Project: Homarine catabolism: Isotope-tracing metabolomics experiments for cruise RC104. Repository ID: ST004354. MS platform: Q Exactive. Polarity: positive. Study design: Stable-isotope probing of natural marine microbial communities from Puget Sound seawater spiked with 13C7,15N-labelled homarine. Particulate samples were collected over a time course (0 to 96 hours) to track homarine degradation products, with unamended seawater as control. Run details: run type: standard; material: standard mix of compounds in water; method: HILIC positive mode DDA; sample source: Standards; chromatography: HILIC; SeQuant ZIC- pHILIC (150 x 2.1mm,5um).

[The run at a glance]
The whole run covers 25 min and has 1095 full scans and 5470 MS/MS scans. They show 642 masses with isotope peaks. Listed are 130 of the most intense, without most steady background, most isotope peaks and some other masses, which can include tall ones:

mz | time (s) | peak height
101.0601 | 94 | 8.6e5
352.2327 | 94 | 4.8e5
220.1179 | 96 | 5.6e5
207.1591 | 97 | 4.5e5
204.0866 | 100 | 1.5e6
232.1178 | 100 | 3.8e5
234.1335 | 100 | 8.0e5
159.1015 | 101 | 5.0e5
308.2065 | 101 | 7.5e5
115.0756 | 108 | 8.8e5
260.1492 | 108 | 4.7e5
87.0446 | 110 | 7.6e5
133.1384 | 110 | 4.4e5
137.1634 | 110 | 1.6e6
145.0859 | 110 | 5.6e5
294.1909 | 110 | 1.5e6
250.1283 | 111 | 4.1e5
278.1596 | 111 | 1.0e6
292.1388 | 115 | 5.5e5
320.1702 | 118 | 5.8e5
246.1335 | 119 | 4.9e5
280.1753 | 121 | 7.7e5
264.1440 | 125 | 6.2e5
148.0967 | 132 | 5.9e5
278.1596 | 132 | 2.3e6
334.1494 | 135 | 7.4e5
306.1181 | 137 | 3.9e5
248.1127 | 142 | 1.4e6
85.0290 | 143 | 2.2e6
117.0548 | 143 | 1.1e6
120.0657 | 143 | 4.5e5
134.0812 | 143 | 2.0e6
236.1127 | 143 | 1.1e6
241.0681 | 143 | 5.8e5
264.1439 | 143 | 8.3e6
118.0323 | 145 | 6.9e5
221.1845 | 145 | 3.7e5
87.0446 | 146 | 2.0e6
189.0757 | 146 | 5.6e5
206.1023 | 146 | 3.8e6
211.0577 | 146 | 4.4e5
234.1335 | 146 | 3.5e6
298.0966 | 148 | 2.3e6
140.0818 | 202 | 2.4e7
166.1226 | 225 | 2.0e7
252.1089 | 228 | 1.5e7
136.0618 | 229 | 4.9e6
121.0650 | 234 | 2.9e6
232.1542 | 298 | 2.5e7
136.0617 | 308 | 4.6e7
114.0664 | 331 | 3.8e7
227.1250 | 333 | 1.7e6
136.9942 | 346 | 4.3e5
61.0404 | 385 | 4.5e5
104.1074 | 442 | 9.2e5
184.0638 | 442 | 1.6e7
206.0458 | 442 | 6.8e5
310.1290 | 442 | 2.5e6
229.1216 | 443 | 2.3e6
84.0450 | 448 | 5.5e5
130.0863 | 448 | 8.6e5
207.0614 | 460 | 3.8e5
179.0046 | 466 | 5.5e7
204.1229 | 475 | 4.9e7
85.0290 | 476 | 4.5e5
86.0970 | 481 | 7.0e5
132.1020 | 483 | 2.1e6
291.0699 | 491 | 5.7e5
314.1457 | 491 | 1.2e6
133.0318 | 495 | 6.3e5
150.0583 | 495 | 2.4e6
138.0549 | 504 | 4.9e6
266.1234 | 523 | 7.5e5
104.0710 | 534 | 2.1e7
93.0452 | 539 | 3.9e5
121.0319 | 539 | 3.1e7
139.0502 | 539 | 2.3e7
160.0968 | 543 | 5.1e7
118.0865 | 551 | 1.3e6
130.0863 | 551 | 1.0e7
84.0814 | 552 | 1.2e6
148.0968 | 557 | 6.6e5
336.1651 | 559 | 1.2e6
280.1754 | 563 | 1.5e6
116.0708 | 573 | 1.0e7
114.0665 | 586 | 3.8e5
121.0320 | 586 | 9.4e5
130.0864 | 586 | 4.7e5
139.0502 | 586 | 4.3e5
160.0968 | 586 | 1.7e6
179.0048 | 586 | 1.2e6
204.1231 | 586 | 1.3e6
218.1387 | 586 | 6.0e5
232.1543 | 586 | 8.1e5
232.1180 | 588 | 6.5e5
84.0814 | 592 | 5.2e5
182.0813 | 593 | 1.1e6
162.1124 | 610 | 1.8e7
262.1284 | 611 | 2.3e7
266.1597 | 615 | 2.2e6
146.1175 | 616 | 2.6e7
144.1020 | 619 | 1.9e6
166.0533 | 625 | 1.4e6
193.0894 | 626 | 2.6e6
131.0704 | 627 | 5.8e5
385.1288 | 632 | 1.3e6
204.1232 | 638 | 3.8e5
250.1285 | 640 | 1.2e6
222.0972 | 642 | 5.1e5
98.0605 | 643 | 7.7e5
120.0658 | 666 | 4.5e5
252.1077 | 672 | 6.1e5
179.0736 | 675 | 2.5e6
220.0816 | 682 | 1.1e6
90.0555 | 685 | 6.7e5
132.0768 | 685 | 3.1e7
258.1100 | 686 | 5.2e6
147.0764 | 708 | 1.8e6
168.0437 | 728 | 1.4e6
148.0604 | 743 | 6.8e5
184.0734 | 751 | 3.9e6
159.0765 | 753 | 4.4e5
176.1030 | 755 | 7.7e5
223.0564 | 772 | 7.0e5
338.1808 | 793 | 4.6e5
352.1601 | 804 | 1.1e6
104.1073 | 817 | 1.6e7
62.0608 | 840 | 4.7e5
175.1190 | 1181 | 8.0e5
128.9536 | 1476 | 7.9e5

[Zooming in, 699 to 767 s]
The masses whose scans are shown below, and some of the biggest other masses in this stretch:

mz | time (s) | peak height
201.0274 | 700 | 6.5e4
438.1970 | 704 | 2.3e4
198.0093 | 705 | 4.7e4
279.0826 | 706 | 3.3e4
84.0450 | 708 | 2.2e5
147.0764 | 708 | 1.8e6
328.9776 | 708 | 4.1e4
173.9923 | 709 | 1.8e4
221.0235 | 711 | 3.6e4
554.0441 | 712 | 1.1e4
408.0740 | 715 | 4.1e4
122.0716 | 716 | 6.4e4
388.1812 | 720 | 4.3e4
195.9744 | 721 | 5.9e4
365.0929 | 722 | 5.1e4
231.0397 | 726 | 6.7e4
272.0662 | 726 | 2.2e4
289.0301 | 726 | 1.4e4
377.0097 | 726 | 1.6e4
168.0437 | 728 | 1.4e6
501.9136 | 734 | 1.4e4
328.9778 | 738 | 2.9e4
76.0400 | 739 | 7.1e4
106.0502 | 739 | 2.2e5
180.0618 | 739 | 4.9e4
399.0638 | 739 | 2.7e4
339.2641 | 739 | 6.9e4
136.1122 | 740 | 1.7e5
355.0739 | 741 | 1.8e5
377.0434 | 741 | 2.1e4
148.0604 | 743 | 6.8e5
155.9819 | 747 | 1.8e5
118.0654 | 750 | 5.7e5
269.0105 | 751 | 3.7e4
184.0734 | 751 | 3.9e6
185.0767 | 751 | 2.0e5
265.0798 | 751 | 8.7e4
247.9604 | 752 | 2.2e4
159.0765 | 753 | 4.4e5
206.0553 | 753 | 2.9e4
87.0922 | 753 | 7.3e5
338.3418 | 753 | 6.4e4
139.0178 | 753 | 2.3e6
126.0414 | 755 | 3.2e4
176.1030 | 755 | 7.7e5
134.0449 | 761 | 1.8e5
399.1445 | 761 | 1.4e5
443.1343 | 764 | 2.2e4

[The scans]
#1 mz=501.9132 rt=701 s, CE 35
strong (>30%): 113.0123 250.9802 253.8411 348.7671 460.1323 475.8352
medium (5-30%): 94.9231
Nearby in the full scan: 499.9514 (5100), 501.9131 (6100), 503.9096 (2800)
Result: Likely inorganic or metal-containing ion.

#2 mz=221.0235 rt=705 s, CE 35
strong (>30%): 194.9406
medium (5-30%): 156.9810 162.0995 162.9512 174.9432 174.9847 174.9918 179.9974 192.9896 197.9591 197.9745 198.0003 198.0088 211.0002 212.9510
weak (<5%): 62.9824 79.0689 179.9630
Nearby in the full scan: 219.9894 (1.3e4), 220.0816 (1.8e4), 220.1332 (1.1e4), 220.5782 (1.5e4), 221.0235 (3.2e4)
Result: Likely inorganic or metal-containing ion. The spectrum may be mixed.

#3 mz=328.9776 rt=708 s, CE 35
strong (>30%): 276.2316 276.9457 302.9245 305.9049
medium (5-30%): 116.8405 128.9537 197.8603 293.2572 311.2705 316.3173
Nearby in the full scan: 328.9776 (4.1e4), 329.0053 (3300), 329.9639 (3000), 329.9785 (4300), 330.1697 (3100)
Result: Likely inorganic or metal-containing ion.

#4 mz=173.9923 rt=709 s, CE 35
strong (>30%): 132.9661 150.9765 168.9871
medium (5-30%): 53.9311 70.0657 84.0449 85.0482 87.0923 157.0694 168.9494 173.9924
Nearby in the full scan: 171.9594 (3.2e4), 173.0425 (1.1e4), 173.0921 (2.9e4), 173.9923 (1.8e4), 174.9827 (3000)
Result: Likely inorganic or metal-containing ion.

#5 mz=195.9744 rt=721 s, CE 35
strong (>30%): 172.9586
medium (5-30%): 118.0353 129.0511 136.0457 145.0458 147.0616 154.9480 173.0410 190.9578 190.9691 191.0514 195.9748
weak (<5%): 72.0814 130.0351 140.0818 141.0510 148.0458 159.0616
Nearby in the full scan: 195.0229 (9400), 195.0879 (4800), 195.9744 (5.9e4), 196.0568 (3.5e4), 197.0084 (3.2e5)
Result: Likely inorganic or metal-containing ion.

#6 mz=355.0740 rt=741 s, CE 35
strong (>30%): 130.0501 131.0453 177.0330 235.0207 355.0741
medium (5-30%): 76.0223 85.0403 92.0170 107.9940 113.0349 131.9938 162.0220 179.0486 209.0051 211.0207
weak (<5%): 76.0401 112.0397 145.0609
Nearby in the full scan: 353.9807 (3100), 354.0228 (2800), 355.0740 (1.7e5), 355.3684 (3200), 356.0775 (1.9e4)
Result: Likely Cys-Gly disulfide, NC(CSSCC(N)C(=O)NCC(=O)O)C(=O)NCC(=O)O or a close isomer (C10H18N4O6S2, [M+H]+).
Peaks: m/z 355.0741 C10H19N4O6S2+ precursor | m/z 235.0207 C7H11N2O3S2+ | m/z 211.0207 C5H11N2O3S2+ | m/z 209.0051 C5H9N2O3S2+ | m/z 179.0486 C5H11N2O3S+ | m/z 177.0330 C5H9N2O3S+ | m/z 162.0220 C5H8NO3S+ | m/z 145.0609 C5H9N2O3+ | m/z 131.0453 C4H7N2O3+ | m/z 130.0501 C5H8NO3+ | m/z 113.0349 C4H5N2O2+ | m/z 112.0397 C5H6NO2+ | m/z 92.0170 C2H6NOS+ | m/z 85.0403 C3H5N2O+ | m/z 76.0401 C2H6NO2+ | m/z 76.0223 C2H6NS+

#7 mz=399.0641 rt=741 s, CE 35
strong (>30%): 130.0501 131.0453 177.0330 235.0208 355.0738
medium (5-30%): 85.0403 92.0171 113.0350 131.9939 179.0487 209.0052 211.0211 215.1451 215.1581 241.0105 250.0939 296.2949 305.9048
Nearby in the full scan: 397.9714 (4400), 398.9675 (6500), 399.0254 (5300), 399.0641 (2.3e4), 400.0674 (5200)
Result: Fragments with one fitting formula: 130.0501 C5H8NO3+, 113.0350 C4H5N2O2+, 85.0403 C3H5N2O+. No confident formula. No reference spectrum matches.

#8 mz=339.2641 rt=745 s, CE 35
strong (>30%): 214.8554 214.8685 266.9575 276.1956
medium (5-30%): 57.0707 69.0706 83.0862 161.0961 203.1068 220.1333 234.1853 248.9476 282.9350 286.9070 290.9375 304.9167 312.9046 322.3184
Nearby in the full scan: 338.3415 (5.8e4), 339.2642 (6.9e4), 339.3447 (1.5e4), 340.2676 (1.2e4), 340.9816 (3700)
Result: Fragments with one fitting formula: 83.0862 C6H11+. No confident formula. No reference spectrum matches.

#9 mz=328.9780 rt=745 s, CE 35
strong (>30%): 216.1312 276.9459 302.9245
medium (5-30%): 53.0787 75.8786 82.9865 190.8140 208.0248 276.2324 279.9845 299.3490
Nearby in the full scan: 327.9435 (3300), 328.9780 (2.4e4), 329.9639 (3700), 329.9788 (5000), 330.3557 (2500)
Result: Likely inorganic or metal-containing ion. This scan alone may not settle the call.

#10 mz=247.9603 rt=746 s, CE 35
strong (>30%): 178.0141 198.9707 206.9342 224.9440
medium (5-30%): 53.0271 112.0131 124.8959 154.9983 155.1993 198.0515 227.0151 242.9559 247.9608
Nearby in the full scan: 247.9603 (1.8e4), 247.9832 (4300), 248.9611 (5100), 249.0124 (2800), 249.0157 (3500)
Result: Likely inorganic or metal-containing ion. This scan alone may not settle the call.

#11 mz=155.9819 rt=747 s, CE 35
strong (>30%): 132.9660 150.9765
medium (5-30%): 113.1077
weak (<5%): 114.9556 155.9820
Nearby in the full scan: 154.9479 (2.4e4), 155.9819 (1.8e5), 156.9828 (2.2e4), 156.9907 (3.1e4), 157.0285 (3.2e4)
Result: Likely inorganic or metal-containing ion.

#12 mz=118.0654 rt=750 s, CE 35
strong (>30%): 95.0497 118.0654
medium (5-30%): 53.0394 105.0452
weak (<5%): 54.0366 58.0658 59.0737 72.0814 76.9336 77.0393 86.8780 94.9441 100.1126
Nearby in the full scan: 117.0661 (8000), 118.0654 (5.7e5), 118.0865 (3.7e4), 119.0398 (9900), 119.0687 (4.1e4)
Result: Ion formula probably C8H8N+.

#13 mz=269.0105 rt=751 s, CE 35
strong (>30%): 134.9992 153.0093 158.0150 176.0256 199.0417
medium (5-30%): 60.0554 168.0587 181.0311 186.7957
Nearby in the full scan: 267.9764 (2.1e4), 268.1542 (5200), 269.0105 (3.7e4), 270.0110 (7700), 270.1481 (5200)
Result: Likely metal adduct ion.

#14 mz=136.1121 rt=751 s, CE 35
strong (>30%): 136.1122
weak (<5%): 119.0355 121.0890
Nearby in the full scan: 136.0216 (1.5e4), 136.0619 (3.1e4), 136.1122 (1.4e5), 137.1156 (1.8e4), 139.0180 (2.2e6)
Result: Composition C9H14N+; not identified further. This scan alone may not settle the call.
Peaks: m/z 136.1122 C9H14N+ precursor | m/z 121.0890 C8H11N+•

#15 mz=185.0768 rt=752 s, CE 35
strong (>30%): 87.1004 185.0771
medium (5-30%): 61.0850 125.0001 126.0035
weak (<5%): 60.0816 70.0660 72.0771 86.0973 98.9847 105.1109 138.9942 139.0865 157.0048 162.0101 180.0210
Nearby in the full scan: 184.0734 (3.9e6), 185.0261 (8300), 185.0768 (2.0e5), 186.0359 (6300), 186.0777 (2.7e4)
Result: Composition C5H15NO4P+; not identified further. What was isolated is the M+1 isotope of that ion.

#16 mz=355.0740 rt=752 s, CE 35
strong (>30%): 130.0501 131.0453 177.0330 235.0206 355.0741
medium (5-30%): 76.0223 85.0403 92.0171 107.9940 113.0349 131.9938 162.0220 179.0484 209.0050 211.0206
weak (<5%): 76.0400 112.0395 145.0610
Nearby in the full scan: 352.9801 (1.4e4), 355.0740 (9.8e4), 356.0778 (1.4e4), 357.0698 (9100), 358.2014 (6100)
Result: Likely Cys-Gly disulfide, NC(CSSCC(N)C(=O)NCC(=O)O)C(=O)NCC(=O)O or a close isomer (C10H18N4O6S2, [M+H]+). Likely class: Carboxylic acids and derivatives.
Peaks: m/z 355.0741 C10H19N4O6S2+ precursor | m/z 235.0206 C7H11N2O3S2+ | m/z 211.0206 C5H11N2O3S2+ | m/z 209.0050 C5H9N2O3S2+ | m/z 179.0484 C5H11N2O3S+ | m/z 177.0330 C5H9N2O3S+ | m/z 162.0220 C5H8NO3S+ | m/z 145.0610 C5H9N2O3+ | m/z 131.0453 C4H7N2O3+ | m/z 130.0501 C5H8NO3+ | m/z 113.0349 C4H5N2O2+ | m/z 112.0395 C5H6NO2+ | m/z 92.0171 C2H6NOS+ | m/z 85.0403 C3H5N2O+ | m/z 76.0400 C2H6NO2+ | m/z 76.0223 C2H6NS+

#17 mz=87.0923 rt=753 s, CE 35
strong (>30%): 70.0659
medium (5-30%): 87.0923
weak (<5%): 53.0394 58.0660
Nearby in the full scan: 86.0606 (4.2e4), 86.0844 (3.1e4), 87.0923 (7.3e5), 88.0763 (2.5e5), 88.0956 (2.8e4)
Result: Ion C4H11N2+, likely [M+H]+ of C4H10N2; structure open.
Candidates for C4H10N2 [M+H]+, with the chance of each: 2-methylprop-1-ene-1,1-diamine, CC(C)=C(N)N: 11% | 1-imino-2-methylpropan-2-amine, CC(C)(N)C=N: 4% | but-3-ene-1,1-diamine, C=CCC(N)N: 4% | 2-(methylideneamino)propan-2-amine, C=NC(C)(C)N: 4% | pyrrolidin-3-amine, NC1CCNC1: 3% | not listed: 74%
Peaks: m/z 87.0923 C4H11N2+ precursor | m/z 70.0659 C4H8N+ loss of NH3

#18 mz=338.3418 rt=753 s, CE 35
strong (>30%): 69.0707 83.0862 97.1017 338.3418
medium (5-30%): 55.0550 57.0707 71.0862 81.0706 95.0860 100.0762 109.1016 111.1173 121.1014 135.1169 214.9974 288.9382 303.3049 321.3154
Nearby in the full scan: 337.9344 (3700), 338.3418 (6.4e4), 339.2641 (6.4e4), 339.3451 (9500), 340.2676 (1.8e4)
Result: Ion C22H44NO+, likely [M+H]+ of C22H43NO; structure open.
Peaks: m/z 338.3418 C22H44NO+ precursor | m/z 321.3154 C22H41O+ loss of NH3 | m/z 303.3049 C22H39+ loss of H2O + NH3 | m/z 135.1169 C10H15+ | m/z 121.1014 C9H13+ | m/z 111.1173 C8H15+ | m/z 109.1016 C8H13+ | m/z 100.0762 C5H10NO+ | m/z 97.1017 C7H13+ | m/z 95.0860 C7H11+ | m/z 83.0862 C6H11+ | m/z 81.0706 C6H9+ | m/z 71.0862 C5H11+ | m/z 69.0707 C5H9+ | m/z 57.0707 C4H9+ | m/z 55.0550 C4H7+

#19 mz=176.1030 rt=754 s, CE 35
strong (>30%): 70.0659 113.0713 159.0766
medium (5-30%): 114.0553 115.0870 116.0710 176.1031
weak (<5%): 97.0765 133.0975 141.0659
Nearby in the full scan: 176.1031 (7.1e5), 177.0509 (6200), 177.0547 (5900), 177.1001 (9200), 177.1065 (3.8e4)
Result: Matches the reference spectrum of Citrulline. Formula C6H13N3O3, ion [M+H]+, structure C(CCNC(N)=O)C(N)C(=O)O.
Peaks: m/z 176.1031 C6H14N3O3+ precursor | m/z 159.0766 C6H11N2O3+ loss of NH3 | m/z 141.0659 C6H9N2O2+ loss of H2O + NH3 | m/z 133.0975 C5H13N2O2+ loss of HNCO | m/z 116.0710 C5H10NO2+ loss of CH4N2O | m/z 115.0870 C5H11N2O+ loss of CH3NO2 | m/z 114.0553 C5H8NO2+ loss of CH6N2O | m/z 113.0713 C5H9N2O+ loss of CH5NO2 | m/z 97.0765 C5H9N2+ loss of CH5NO3 | m/z 70.0659 C4H8N+

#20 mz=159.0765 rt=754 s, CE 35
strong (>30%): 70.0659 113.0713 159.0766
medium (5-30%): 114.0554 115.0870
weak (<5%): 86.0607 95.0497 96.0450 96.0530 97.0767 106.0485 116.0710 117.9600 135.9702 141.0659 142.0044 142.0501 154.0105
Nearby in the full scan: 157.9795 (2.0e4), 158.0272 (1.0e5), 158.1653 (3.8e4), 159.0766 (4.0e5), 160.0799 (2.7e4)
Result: Appears at about the same time as scan 19, and the two masses fit one molecule, C6H13N3O3, as [M+H]+ there and [M+H-NH3]+ here. The ion is then C6H11N2O3+.
Candidates for C6H10N2O3 [M+H]+, with the chance of each: NC(CCCN=C=O)C(=O)O (in silico): 9% | 2-oxo-1,3-diazepane-4-carboxylic acid, O=C1NCCCC(C(=O)O)N1: 7% | not listed: 84%
Peaks: m/z 159.0766 C6H11N2O3+ precursor | m/z 115.0870 C5H11N2O+ loss of CO2 | m/z 114.0554 C5H8NO2+ loss of CH3NO | m/z 113.0713 C5H9N2O+ loss of CH2O2 | m/z 70.0659 C4H8N+ loss of C2H3NO3

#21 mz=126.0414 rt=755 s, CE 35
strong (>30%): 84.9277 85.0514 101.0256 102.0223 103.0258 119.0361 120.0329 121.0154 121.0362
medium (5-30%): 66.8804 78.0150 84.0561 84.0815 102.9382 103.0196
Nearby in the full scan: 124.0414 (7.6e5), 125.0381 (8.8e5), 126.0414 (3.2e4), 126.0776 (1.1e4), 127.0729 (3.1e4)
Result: No confident formula. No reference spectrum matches.

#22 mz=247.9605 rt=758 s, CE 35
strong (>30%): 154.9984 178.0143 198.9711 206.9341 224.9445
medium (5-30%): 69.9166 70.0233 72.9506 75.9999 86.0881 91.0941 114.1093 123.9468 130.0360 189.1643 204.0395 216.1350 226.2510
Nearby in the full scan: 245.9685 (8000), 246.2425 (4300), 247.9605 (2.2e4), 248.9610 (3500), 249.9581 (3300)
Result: Likely inorganic or metal-containing ion. This scan alone may not settle the call.

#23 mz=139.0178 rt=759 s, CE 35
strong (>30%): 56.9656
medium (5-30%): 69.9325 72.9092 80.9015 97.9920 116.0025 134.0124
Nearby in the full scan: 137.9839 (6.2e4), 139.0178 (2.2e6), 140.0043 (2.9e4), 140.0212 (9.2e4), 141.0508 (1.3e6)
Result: Reads as calcium adduct ion (CaC4H7N2O+). This scan alone may not settle the call.

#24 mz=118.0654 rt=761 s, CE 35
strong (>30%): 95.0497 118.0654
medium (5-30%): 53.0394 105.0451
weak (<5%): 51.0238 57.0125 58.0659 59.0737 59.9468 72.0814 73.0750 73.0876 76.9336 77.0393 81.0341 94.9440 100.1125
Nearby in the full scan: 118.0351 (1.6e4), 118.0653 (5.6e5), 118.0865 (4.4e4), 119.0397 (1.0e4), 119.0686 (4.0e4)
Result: Ion formula probably C8H8N+.

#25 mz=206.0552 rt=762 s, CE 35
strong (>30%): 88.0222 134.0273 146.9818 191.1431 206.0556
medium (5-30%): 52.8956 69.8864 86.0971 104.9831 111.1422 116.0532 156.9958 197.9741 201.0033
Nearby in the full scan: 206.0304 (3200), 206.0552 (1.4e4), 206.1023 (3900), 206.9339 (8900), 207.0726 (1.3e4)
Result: [M+Na]+ of C5H14NO4P; a weak lead is Phosphocholine, C[N+](C)(C)CCOP(=O)([O-])O or something close to it.

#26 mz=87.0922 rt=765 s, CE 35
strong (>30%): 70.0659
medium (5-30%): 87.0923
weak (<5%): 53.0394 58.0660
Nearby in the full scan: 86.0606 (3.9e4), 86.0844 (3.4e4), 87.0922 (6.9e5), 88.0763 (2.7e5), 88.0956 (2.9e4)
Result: Ion C4H11N2+, likely [M+H]+ of C4H10N2; structure open.
Candidates for C4H10N2 [M+H]+, with the chance of each: 2-methylprop-1-ene-1,1-diamine, CC(C)=C(N)N: 11% | 1-imino-2-methylpropan-2-amine, CC(C)(N)C=N: 4% | but-3-ene-1,1-diamine, C=CCC(N)N: 4% | 2-(methylideneamino)propan-2-amine, C=NC(C)(C)N: 4% | pyrrolidin-3-amine, NC1CCNC1: 3% | not listed: 74%
Peaks: m/z 87.0923 C4H11N2+ precursor | m/z 70.0659 C4H8N+ loss of NH3

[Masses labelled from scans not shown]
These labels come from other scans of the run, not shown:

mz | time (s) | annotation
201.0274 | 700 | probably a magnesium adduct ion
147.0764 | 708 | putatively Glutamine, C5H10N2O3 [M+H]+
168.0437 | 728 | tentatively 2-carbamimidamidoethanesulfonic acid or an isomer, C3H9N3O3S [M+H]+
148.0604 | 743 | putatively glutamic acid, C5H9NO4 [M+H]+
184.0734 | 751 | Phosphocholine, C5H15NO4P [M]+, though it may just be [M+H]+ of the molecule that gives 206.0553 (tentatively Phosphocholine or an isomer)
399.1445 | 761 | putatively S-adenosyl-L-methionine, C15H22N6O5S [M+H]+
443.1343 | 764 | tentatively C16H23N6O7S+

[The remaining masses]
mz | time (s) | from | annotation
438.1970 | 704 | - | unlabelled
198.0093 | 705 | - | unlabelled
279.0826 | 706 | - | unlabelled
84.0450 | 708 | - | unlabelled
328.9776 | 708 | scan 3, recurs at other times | probably an inorganic or metal-containing ion (perhaps background, or a peak's tail)
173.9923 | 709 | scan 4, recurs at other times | probably an inorganic or metal-containing ion (perhaps background, or a peak's tail)
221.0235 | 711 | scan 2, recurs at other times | probably an inorganic or metal-containing ion (perhaps background, or a peak's tail)
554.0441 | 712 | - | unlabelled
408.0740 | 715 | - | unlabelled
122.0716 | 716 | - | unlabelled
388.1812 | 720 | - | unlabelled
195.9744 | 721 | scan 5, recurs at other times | probably an inorganic or metal-containing ion (perhaps background, or a peak's tail)
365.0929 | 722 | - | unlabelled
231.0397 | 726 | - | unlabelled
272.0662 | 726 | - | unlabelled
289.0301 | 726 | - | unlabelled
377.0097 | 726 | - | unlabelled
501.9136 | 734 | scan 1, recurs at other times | probably an inorganic or metal-containing ion (perhaps background, or a peak's tail)
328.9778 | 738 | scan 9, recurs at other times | probably an inorganic or metal-containing ion (perhaps background, or a peak's tail)
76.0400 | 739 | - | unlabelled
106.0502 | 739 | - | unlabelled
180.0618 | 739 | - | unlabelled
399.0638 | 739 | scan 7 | unlabelled
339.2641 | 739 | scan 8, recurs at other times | unlabelled (perhaps background, or a peak's tail)
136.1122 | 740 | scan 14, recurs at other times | probably C9H14N+ (perhaps background, or a peak's tail)
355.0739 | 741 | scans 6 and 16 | likely Cys-Gly disulfide or an isomer, C10H18N4O6S2 [M+H]+
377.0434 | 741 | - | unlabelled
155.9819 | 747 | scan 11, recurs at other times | probably an inorganic or metal-containing ion (perhaps background, or a peak's tail)
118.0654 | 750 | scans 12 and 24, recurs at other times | tentatively C8H8N+ (perhaps background, or a peak's tail)
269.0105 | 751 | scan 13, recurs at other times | probably a metal adduct ion (perhaps background, or a peak's tail)
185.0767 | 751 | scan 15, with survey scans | probably an isotope peak of 184.0734
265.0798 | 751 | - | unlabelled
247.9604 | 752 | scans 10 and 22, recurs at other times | probably an inorganic or metal-containing ion (perhaps background, or a peak's tail)
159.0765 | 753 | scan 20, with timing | probably [M+H-NH3]+ of the molecule that gives 176.1030 (putatively Citrulline)
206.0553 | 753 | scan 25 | tentatively Phosphocholine or an isomer, C5H14NO4P [M+Na]+
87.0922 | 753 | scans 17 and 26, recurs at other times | probably C4H10N2 [M+H]+ (perhaps background, or a peak's tail)
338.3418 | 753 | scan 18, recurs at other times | probably C22H43NO [M+H]+ (perhaps background, or a peak's tail)
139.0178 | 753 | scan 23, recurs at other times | probably a calcium adduct ion (perhaps background, or a peak's tail)
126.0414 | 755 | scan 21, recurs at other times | unlabelled (perhaps background, or a peak's tail)
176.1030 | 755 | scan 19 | putatively Citrulline, C6H13N3O3 [M+H]+
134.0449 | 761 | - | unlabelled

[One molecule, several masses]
- At 755 s, 2 masses probably come from one molecule, putatively Citrulline (C6H13N3O3): 176.1030 [M+H]+ and 159.0765 [M+H-NH3]+.